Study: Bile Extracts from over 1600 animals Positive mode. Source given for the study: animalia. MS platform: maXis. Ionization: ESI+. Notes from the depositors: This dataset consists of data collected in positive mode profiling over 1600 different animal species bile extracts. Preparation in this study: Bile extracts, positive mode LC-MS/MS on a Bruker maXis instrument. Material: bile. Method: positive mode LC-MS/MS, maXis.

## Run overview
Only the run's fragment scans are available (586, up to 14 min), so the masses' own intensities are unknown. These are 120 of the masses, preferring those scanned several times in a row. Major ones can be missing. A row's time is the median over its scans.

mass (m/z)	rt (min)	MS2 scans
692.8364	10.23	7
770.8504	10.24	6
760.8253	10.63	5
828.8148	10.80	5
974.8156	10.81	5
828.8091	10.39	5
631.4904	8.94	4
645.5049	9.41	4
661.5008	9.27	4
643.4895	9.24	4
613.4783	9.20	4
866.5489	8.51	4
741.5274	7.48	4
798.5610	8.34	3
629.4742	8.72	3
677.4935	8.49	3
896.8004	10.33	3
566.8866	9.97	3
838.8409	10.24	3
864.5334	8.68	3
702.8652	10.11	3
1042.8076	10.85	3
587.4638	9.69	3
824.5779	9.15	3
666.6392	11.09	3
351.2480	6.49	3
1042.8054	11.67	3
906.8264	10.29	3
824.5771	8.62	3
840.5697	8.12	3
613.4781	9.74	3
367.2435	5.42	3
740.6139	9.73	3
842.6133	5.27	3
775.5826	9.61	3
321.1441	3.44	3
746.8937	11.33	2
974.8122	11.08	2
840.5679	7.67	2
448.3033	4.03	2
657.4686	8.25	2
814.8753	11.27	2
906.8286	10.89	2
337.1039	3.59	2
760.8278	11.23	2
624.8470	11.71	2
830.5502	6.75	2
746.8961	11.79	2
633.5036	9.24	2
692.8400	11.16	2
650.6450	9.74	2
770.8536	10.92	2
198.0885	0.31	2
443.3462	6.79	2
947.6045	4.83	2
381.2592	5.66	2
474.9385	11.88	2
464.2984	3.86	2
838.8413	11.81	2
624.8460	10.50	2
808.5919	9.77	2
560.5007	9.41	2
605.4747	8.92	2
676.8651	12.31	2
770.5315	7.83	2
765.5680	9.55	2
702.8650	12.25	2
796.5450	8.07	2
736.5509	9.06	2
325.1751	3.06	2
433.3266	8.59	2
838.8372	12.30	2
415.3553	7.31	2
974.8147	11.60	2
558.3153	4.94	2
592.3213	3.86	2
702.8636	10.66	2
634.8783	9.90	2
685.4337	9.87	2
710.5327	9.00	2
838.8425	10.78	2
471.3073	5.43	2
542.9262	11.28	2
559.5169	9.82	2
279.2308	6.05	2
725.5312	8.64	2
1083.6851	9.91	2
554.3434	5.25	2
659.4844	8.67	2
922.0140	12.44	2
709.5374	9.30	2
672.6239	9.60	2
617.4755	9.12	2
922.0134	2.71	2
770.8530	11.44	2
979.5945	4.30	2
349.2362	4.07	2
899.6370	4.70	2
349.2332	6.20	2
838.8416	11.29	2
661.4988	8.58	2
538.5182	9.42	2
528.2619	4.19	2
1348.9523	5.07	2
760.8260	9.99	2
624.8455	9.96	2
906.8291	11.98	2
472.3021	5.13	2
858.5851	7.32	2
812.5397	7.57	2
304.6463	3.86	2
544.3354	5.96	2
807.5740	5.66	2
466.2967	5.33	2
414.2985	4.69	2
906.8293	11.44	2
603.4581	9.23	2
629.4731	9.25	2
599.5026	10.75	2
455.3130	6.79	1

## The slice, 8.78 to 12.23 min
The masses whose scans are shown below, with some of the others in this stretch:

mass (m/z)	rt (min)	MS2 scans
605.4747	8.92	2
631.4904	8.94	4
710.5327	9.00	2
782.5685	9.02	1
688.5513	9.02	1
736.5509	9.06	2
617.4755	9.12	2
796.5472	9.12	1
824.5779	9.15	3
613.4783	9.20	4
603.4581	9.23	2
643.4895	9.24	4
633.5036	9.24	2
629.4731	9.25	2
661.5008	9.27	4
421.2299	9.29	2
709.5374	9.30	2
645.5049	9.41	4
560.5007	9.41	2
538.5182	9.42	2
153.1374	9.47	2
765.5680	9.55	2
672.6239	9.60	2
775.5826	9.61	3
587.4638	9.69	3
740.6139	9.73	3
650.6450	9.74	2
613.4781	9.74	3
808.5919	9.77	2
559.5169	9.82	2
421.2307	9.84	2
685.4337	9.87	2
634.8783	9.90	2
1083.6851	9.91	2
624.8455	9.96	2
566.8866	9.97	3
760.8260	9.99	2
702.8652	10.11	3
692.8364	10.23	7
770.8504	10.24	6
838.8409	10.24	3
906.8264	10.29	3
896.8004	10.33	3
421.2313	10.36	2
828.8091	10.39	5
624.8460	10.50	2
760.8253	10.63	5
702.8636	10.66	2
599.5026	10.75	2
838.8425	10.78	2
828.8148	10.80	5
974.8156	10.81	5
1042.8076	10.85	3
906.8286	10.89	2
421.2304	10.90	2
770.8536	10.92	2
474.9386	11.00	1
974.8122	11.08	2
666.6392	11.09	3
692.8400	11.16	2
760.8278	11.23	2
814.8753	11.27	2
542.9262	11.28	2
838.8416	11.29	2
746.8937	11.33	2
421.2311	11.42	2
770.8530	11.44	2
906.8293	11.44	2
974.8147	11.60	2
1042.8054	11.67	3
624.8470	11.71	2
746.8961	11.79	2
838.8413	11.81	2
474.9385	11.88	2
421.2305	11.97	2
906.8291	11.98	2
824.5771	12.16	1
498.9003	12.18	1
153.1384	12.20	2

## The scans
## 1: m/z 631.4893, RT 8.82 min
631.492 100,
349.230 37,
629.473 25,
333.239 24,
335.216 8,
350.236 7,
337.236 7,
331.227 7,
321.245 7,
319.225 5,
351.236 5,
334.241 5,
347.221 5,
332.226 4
Ion C37H68NaO6+, likely [M+Na]+ of C37H68O6; structure open. Likely class: Glycerolipids. This scan alone may not settle the call.
Peak formulas, by exact mass:
- 331.227 C21H31O3+
- 335.216 C18H32NaO4+
- 349.230 C19H34NaO4+
- 631.492 C37H68NaO6+ precursor

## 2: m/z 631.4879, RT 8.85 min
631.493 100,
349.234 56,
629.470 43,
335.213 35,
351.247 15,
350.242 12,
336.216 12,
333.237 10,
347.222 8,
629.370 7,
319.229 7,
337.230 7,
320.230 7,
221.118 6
Composition C37H68NaO6+; not identified further. This scan alone may not settle the call.

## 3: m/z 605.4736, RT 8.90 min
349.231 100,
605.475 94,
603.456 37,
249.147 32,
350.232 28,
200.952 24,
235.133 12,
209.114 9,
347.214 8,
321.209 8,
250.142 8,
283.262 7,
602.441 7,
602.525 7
Ion formula probably C35H66NaO6+.
Peak formulas, by exact mass:
- 209.114 C10H18NaO3+
- 235.133 C14H19O3+
- 283.262 C18H35O2+
- 349.231 C19H34NaO4+
- 605.475 C35H66NaO6+ precursor

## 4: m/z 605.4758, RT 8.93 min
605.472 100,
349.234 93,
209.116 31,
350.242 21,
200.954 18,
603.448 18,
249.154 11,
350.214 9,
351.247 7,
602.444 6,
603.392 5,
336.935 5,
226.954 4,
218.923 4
Ion formula probably C37H65O6+.
Peak formulas, by exact mass:
- 209.116 C12H17O3+
- 349.234 C21H33O4+
- 605.472 C37H65O6+ precursor

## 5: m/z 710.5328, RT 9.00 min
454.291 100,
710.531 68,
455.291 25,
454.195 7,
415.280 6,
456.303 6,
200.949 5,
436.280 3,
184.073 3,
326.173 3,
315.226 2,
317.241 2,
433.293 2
[M+Na]+ of C42H73NO6; a weak lead is CCCCCCCCCCCCCCCC(=O)OC1CCC2(C)C(CCC3C2CC(O)C2(C)C(C(C)CCC(=O)NCC(=O)O)CCC32)C1 or something close to it.
Peak formulas, by exact mass:
- 454.291 C26H41NNaO4+
- 456.303 C26H43NNaO4+
- 710.531 C42H73NNaO6+ precursor
Candidates for C42H73NO6 [M+Na]+, with the chance of each:
- CCCCCCCCCCCCCCCC(=O)OC1CCC2(C)C(CCC3C2CC(O)C2(C)C(C(C)CCC(=O)NCC(=O)O)CCC32)C1 0.39
- CCCCCCCCCCCCCCCC(=O)OC1CC2C(CCC3CC(O)CCC32C)C2CCC(C(C)CCC(=O)NCC(=O)O)C12C (in silico) 0.04
- CCCCCCCCCCCCCCCC(=O)OC1CC2CC(O)CCC2(C)C2CCC3(C)C(C(C)CCC(=O)NCC(=O)O)CCC3C12 (in silico) 0.04
- not listed 0.53

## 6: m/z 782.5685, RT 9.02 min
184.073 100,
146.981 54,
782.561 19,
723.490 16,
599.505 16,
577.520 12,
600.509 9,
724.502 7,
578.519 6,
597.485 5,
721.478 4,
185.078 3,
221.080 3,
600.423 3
Composition C42H82NNaO8P+; not identified further. Likely class: Glycerophospholipids.
Peak formulas, by exact mass:
- 146.981 C2H5NaO4P+
- 723.490 C39H73NaO8P+ loss of C3H9N
- 782.561 C42H82NNaO8P+ precursor

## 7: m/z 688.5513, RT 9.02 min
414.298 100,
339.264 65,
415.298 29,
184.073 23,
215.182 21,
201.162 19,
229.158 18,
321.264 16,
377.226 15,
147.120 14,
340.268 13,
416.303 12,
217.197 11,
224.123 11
Appears at about the same time as scan 5, and the two masses fit one molecule, C42H73NO6, as [M+Na]+ there and [M+H]+ here. [M+H]+ of C42H73NO6; a weak lead is CCCCCCCCCCCCCCCC(=O)OC1CCC2(C)C(CCC3C2CC(O)C2(C)C(C(C)CCC(=O)NCC(=O)O)CCC32)C1 or something close to it. Likely class: Steroids and steroid derivatives.
Peak formulas, by exact mass:
- 201.162 C15H21+
- 229.158 C16H21O+
- 321.264 C17H37O5+
- 339.264 C24H35O+
- 414.298 C26H40NO3+

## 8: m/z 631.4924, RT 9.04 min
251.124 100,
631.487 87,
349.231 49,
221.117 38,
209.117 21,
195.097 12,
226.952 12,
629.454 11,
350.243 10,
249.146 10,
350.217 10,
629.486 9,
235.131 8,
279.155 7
Ion formula probably C37H68NaO6+.
Peak formulas, by exact mass:
- 195.097 C9H16NaO3+
- 209.117 C12H17O3+
- 221.117 C13H17O3+
- 251.124 C12H20NaO4+
- 279.155 C14H24NaO4+
- 349.231 C19H34NaO4+
- 631.487 C37H68NaO6+ precursor

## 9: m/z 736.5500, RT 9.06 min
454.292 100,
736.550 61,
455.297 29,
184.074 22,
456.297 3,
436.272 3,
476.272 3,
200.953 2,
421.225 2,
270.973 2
Ion formula probably C44H75NNaO6+. This scan alone may not settle the call.

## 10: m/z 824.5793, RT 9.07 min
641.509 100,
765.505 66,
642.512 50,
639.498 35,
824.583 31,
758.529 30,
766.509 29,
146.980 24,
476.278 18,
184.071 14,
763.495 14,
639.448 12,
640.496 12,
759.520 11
Likely the lipid PC 38:5;O (C46H82NO9P, [M+H]+).
Peak formulas, by exact mass:
- 476.278 C23H43NO7P+
- 758.529 C41H77NO9P+ loss of C5H6
- 765.505 C43H74O9P+ loss of C3H9N
- 824.583 C46H83NO9P+ precursor

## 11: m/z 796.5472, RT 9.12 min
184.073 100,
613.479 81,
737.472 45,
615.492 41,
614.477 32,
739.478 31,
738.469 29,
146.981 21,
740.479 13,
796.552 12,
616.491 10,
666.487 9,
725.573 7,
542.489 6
Composition C42H80NNaO9P+; not identified further. Likely class: Glycerophospholipids.
Peak formulas, by exact mass:
- 146.981 C2H5NaO4P+
- 737.472 C39H71NaO9P+ loss of C3H9N
- 738.469 C38H70NNaO9P+ loss of C4H10
- 796.552 C42H80NNaO9P+ precursor

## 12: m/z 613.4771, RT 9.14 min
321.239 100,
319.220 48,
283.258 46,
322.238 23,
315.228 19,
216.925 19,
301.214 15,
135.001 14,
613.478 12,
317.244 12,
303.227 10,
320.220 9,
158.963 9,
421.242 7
Ion formula probably C37H66NaO5+. This scan alone may not settle the call.
Peak formulas, by exact mass:
- 303.227 C18H32NaO2+
- 319.220 C18H32NaO3+
- 613.478 C37H66NaO5+ precursor

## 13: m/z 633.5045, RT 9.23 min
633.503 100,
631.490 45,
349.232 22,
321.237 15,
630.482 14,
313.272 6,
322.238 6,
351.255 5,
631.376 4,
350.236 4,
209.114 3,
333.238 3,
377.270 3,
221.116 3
Composition C37H70NaO6+; not identified further. This scan alone may not settle the call.

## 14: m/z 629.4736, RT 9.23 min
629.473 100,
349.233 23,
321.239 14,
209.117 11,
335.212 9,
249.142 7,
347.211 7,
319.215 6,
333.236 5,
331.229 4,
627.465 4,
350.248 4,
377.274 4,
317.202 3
Ion formula probably C37H66NaO6+.
Peak formulas, by exact mass:
- 209.117 C12H17O3+
- 331.229 C21H31O3+
- 333.236 C19H34NaO3+
- 629.473 C37H66NaO6+ precursor

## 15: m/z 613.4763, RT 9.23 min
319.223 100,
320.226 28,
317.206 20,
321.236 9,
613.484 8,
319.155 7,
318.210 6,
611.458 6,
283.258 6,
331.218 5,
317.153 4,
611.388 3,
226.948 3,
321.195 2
Ion formula probably C39H65O5+.
Peak formulas, by exact mass:
- 319.155 C18H23O5+
- 319.223 C20H31O3+
- 613.484 C39H65O5+ precursor

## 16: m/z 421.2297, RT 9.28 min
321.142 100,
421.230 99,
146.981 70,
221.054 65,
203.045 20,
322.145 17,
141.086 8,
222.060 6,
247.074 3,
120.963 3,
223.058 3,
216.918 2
Ion C18H39NaO7P+, likely [M+Na]+ of C18H39O7P; structure open. Likely class: Organic phosphoric acids and derivatives.
Peak formulas, by exact mass:
- 146.981 C2H5NaO4P+
- 321.142 C12H27NaO6P+ loss of C6H12O
- 421.230 C18H39NaO7P+ precursor
Candidates for C18H39O7P [M+Na]+, with the chance of each:
- Tri(butoxyethyl)phosphate, CCCCOCCOP(=O)(OCCOCCCC)OCCOCCCC 0.17
- not listed 0.83

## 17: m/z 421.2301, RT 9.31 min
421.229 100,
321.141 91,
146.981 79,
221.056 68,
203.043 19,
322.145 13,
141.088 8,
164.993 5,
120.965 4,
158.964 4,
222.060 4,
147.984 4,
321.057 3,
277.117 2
Ion C18H39NaO7P+, likely [M+Na]+ of C18H39O7P; structure open. Likely class: Organic phosphoric acids and derivatives.
Peak formulas, by exact mass:
- 141.088 C6H14NaO2+
- 146.981 C2H5NaO4P+
- 203.043 C6H13NaO4P+
- 321.141 C12H27NaO6P+ loss of C6H12O
- 421.229 C18H39NaO7P+ precursor
Candidates for C18H39O7P [M+Na]+, with the chance of each:
- Tri(butoxyethyl)phosphate, CCCCOCCOP(=O)(OCCOCCCC)OCCOCCCC 0.17
- not listed 0.83

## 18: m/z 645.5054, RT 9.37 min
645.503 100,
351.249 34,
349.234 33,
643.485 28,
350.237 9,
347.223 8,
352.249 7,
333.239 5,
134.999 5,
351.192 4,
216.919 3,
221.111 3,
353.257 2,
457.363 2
Ion formula probably C38H70NaO6+. This scan alone may not settle the call.
Peak formulas, by exact mass:
- 347.223 C21H31O4+
- 457.363 C28H50NaO3+ loss of C10H20O3
- 645.503 C38H70NaO6+ precursor

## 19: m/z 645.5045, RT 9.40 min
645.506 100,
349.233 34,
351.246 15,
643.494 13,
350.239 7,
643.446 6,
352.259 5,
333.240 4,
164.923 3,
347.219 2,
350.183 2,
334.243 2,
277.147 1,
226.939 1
Ion formula probably C38H70NaO6+. This scan alone may not settle the call.

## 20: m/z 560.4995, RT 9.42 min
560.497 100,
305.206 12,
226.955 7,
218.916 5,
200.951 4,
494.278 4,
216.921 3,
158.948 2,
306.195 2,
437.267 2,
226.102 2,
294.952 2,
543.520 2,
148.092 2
Ion formula probably C36H66NO3+. This scan alone may not settle the call.

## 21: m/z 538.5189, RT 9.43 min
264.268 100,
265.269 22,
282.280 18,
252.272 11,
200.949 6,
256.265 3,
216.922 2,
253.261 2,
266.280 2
ceramide; Cer 18:1;O2/16:0; C34H67NO3; [M+H]+.
Peak formulas, by exact mass:
- 264.268 C18H34N+
- 282.280 C18H36NO+

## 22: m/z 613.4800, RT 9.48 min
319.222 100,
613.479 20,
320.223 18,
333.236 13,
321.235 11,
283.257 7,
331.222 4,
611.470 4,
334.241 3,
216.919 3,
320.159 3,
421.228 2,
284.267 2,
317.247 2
Ion formula probably C39H65O5+. This scan alone may not settle the call. Much of the strong signal is not assigned to this ion.

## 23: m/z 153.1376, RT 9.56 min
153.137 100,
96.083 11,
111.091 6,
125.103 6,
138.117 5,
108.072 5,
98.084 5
Ion formula probably C9H17N2+. This scan alone may not settle the call.

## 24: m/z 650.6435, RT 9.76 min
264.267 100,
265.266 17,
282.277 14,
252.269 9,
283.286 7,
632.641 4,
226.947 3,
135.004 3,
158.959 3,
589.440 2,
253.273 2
Cer 18:1;O2/24:0, C42H83NO3, [M+H]+; ceramide by its class-specific fragments.
Peak formulas, by exact mass:
- 252.269 C17H34N+
- 264.267 C18H34N+
- 282.277 C18H36NO+

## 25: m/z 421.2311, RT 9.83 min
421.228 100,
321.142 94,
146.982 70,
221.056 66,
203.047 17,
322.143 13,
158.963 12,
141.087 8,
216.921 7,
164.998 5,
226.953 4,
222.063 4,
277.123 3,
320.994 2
Composition C18H39NaO7P+; not identified further. Likely class: Organic phosphoric acids and derivatives.
Peak formulas, by exact mass:
- 141.087 C6H14NaO2+
- 146.982 C2H5NaO4P+
- 321.142 C12H27NaO6P+ loss of C6H12O
- 421.228 C18H39NaO7P+ precursor

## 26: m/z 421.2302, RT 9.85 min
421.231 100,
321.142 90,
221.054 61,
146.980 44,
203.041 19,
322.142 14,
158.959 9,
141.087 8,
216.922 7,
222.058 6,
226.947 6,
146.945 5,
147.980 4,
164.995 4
Composition C18H39NaO7P+; not identified further. Likely class: Organic phosphoric acids and derivatives.
Peak formulas, by exact mass:
- 141.087 C6H14NaO2+
- 146.980 C2H5NaO4P+
- 221.054 C6H15NaO5P+
- 321.142 C12H27NaO6P+ loss of C6H12O
- 421.231 C18H39NaO7P+ precursor

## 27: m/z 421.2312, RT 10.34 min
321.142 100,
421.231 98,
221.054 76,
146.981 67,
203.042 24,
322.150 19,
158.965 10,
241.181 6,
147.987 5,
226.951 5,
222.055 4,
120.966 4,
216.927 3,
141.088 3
Ion C18H39NaO7P+, likely [M+Na]+ of C18H39O7P; structure open. Likely class: Organic phosphoric acids and derivatives.
Peak formulas, by exact mass:
- 146.981 C2H5NaO4P+
- 221.054 C6H15NaO5P+
- 241.181 C14H25O3+
- 321.142 C12H27NaO6P+ loss of C6H12O
- 421.231 C18H39NaO7P+ precursor
Candidates for C18H39O7P [M+Na]+, with the chance of each:
- Tri(butoxyethyl)phosphate, CCCCOCCOP(=O)(OCCOCCCC)OCCOCCCC 0.17
- not listed 0.83

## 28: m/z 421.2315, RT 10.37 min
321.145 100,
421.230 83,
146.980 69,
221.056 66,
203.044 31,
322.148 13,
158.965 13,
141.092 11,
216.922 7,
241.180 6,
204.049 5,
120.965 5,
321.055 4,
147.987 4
Composition C18H39NaO7P+; not identified further. Likely class: Organic phosphoric acids and derivatives.
Peak formulas, by exact mass:
- 146.980 C2H5NaO4P+
- 241.180 C14H25O3+
- 321.145 C12H27NaO6P+ loss of C6H12O
- 421.230 C18H39NaO7P+ precursor

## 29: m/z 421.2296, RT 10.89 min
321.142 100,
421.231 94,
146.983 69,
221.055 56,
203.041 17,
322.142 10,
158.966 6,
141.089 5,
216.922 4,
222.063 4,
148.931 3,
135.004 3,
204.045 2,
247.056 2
Composition C18H39NaO7P+; not identified further. Likely class: Organic phosphoric acids and derivatives.
Peak formulas, by exact mass:
- 141.089 C6H14NaO2+
- 321.142 C12H27NaO6P+ loss of C6H12O
- 421.231 C18H39NaO7P+ precursor

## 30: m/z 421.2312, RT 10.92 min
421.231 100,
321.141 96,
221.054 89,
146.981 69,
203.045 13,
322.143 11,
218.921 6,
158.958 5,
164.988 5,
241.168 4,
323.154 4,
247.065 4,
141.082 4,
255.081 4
Composition C18H39NaO7P+; not identified further. Likely class: Organic phosphoric acids and derivatives.
Peak formulas, by exact mass:
- 146.981 C2H5NaO4P+
- 221.054 C6H15NaO5P+
- 321.141 C12H27NaO6P+ loss of C6H12O
- 421.231 C18H39NaO7P+ precursor

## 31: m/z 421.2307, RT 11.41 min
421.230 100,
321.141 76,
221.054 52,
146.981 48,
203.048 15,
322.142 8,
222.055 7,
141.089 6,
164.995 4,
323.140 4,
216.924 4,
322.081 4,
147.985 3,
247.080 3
Ion C18H39NaO7P+, likely [M+Na]+ of C18H39O7P; structure open. Likely class: Organic phosphoric acids and derivatives.
Peak formulas, by exact mass:
- 146.981 C2H5NaO4P+
- 221.054 C6H15NaO5P+
- 321.141 C12H27NaO6P+ loss of C6H12O
- 421.230 C18H39NaO7P+ precursor
Candidates for C18H39O7P [M+Na]+, with the chance of each:
- Tri(butoxyethyl)phosphate, CCCCOCCOP(=O)(OCCOCCCC)OCCOCCCC 0.17
- not listed 0.83

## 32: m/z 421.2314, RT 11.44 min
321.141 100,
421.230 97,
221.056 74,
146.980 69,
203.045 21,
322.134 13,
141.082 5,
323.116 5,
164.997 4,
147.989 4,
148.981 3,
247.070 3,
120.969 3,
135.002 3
Ion C18H39NaO7P+, likely [M+Na]+ of C18H39O7P; structure open. Likely class: Organic phosphoric acids and derivatives.
Peak formulas, by exact mass:
- 146.980 C2H5NaO4P+
- 321.141 C12H27NaO6P+ loss of C6H12O
- 421.230 C18H39NaO7P+ precursor
Candidates for C18H39O7P [M+Na]+, with the chance of each:
- Tri(butoxyethyl)phosphate, CCCCOCCOP(=O)(OCCOCCCC)OCCOCCCC 0.17
- not listed 0.83

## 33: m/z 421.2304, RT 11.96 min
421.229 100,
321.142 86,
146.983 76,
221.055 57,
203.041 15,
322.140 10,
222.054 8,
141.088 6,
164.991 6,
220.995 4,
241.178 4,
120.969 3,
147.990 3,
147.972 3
Ion C18H39NaO7P+, likely [M+Na]+ of C18H39O7P; structure open. Likely class: Organic phosphoric acids and derivatives.
Peak formulas, by exact mass:
- 141.088 C6H14NaO2+
- 146.983 C4H4O4P+
- 164.991 C2H7NaO5P+
- 321.142 C12H27NaO6P+ loss of C6H12O
- 421.229 C18H39NaO7P+ precursor
Candidates for C18H39O7P [M+Na]+, with the chance of each:
- Tri(butoxyethyl)phosphate, CCCCOCCOP(=O)(OCCOCCCC)OCCOCCCC 0.17
- not listed 0.83

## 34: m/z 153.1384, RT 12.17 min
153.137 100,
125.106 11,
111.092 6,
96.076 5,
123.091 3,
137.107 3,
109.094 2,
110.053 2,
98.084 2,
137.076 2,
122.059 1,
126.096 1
Composition C9H17N2+; not identified further. Likely class: Azepanes.
Peak formulas, by exact mass:
- 111.092 C6H11N2+ loss of C3H6
- 123.091 C7H11N2+ loss of C2H6
- 125.106 C7H13N2+ loss of C2H4
- 137.107 C8H13N2+ loss of CH4
- 153.137 C9H17N2+ precursor

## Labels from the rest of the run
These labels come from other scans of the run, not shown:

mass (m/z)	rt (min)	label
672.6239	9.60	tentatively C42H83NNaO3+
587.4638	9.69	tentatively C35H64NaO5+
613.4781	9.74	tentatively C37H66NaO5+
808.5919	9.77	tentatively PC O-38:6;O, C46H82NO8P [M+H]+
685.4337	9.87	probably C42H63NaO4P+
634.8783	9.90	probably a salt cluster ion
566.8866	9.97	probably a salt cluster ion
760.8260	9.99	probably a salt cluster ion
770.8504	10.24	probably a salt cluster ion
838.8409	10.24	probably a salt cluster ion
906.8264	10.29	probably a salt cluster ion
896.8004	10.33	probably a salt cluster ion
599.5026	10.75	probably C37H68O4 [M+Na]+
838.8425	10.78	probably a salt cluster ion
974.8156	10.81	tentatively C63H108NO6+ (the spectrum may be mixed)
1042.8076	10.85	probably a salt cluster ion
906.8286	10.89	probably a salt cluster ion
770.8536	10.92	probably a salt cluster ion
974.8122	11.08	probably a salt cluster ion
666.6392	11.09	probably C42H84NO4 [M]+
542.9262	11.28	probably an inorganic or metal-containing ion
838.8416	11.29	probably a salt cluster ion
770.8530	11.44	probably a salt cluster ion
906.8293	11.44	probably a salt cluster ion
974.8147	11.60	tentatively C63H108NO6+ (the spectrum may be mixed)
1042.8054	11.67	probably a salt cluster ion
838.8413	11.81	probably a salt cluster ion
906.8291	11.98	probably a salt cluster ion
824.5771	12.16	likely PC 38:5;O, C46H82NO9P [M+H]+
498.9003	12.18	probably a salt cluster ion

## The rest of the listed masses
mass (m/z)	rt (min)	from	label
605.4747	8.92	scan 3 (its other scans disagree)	tentatively C35H66NaO6+
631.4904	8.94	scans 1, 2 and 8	probably C37H68O6 [M+Na]+
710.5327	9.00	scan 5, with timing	probably [M+Na]+ of the molecule that gives 688.5513 (C42H73NO6)
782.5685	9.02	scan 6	C42H82NNaO8P+
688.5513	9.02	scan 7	tentatively CCCCCCCCCCCCCCCC(=O)OC1CCC2(C)C(CCC3C2CC(O)C2(C)C(C(C)CCC(=O)NCC(=O)O)CCC32)C1 or an isomer, C42H73NO6 [M+H]+
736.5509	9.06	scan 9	tentatively C44H75NNaO6+
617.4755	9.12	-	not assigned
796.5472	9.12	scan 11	C42H80NNaO9P+
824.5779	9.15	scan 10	likely PC 38:5;O, C46H82NO9P [M+H]+
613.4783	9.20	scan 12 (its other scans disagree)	tentatively C37H66NaO5+
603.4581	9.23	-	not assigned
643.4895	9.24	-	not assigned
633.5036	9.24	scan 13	probably C37H70NaO6+
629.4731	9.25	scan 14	tentatively C37H66NaO6+
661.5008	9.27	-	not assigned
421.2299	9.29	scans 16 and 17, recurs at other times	probably C18H39O7P [M+Na]+ (perhaps background, or a peak's tail)
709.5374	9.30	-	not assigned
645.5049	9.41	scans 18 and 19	tentatively C38H70NaO6+
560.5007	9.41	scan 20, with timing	tentatively C36H66NO3+, though it may just be [M+Na]+ of the molecule that gives 538.5182 (Cer 18:1;O2/16:0)
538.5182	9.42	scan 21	Cer 18:1;O2/16:0, C34H67NO3 [M+H]+
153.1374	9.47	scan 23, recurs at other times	tentatively C9H17N2+ (perhaps background, or a peak's tail)
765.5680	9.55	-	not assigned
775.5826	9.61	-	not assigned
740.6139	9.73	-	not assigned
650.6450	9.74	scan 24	Cer 18:1;O2/24:0, C42H83NO3 [M+H]+
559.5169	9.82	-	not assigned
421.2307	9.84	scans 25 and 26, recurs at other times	C18H39NaO7P+ (perhaps background, or a peak's tail)
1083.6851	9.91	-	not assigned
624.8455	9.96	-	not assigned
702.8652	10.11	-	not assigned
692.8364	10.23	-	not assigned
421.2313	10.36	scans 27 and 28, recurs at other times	probably C18H39O7P [M+Na]+ (perhaps background, or a peak's tail)
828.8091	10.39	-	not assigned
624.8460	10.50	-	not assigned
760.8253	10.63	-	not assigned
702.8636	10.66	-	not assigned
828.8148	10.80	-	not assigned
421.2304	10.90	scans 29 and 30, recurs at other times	C18H39NaO7P+ (perhaps background, or a peak's tail)
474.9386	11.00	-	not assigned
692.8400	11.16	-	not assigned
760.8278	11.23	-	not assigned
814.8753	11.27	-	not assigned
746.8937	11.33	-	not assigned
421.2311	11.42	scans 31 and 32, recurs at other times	probably C18H39O7P [M+Na]+ (perhaps background, or a peak's tail)
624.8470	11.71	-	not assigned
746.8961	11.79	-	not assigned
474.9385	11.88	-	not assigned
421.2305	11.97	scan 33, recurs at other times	probably C18H39O7P [M+Na]+ (perhaps background, or a peak's tail)
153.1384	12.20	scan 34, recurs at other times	C9H17N2+ (perhaps background, or a peak's tail)

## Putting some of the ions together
- At 9.02 min, 2 masses probably come from one molecule, tentatively CCCCCCCCCCCCCCCC(=O)OC1CCC2(C)C(CCC3C2CC(O)C2(C)C(C(C)CCC(=O)NCC(=O)O)CCC32)C1 or an isomer (C42H73NO6): 688.5513 [M+H]+ and 710.5327 [M+Na]+.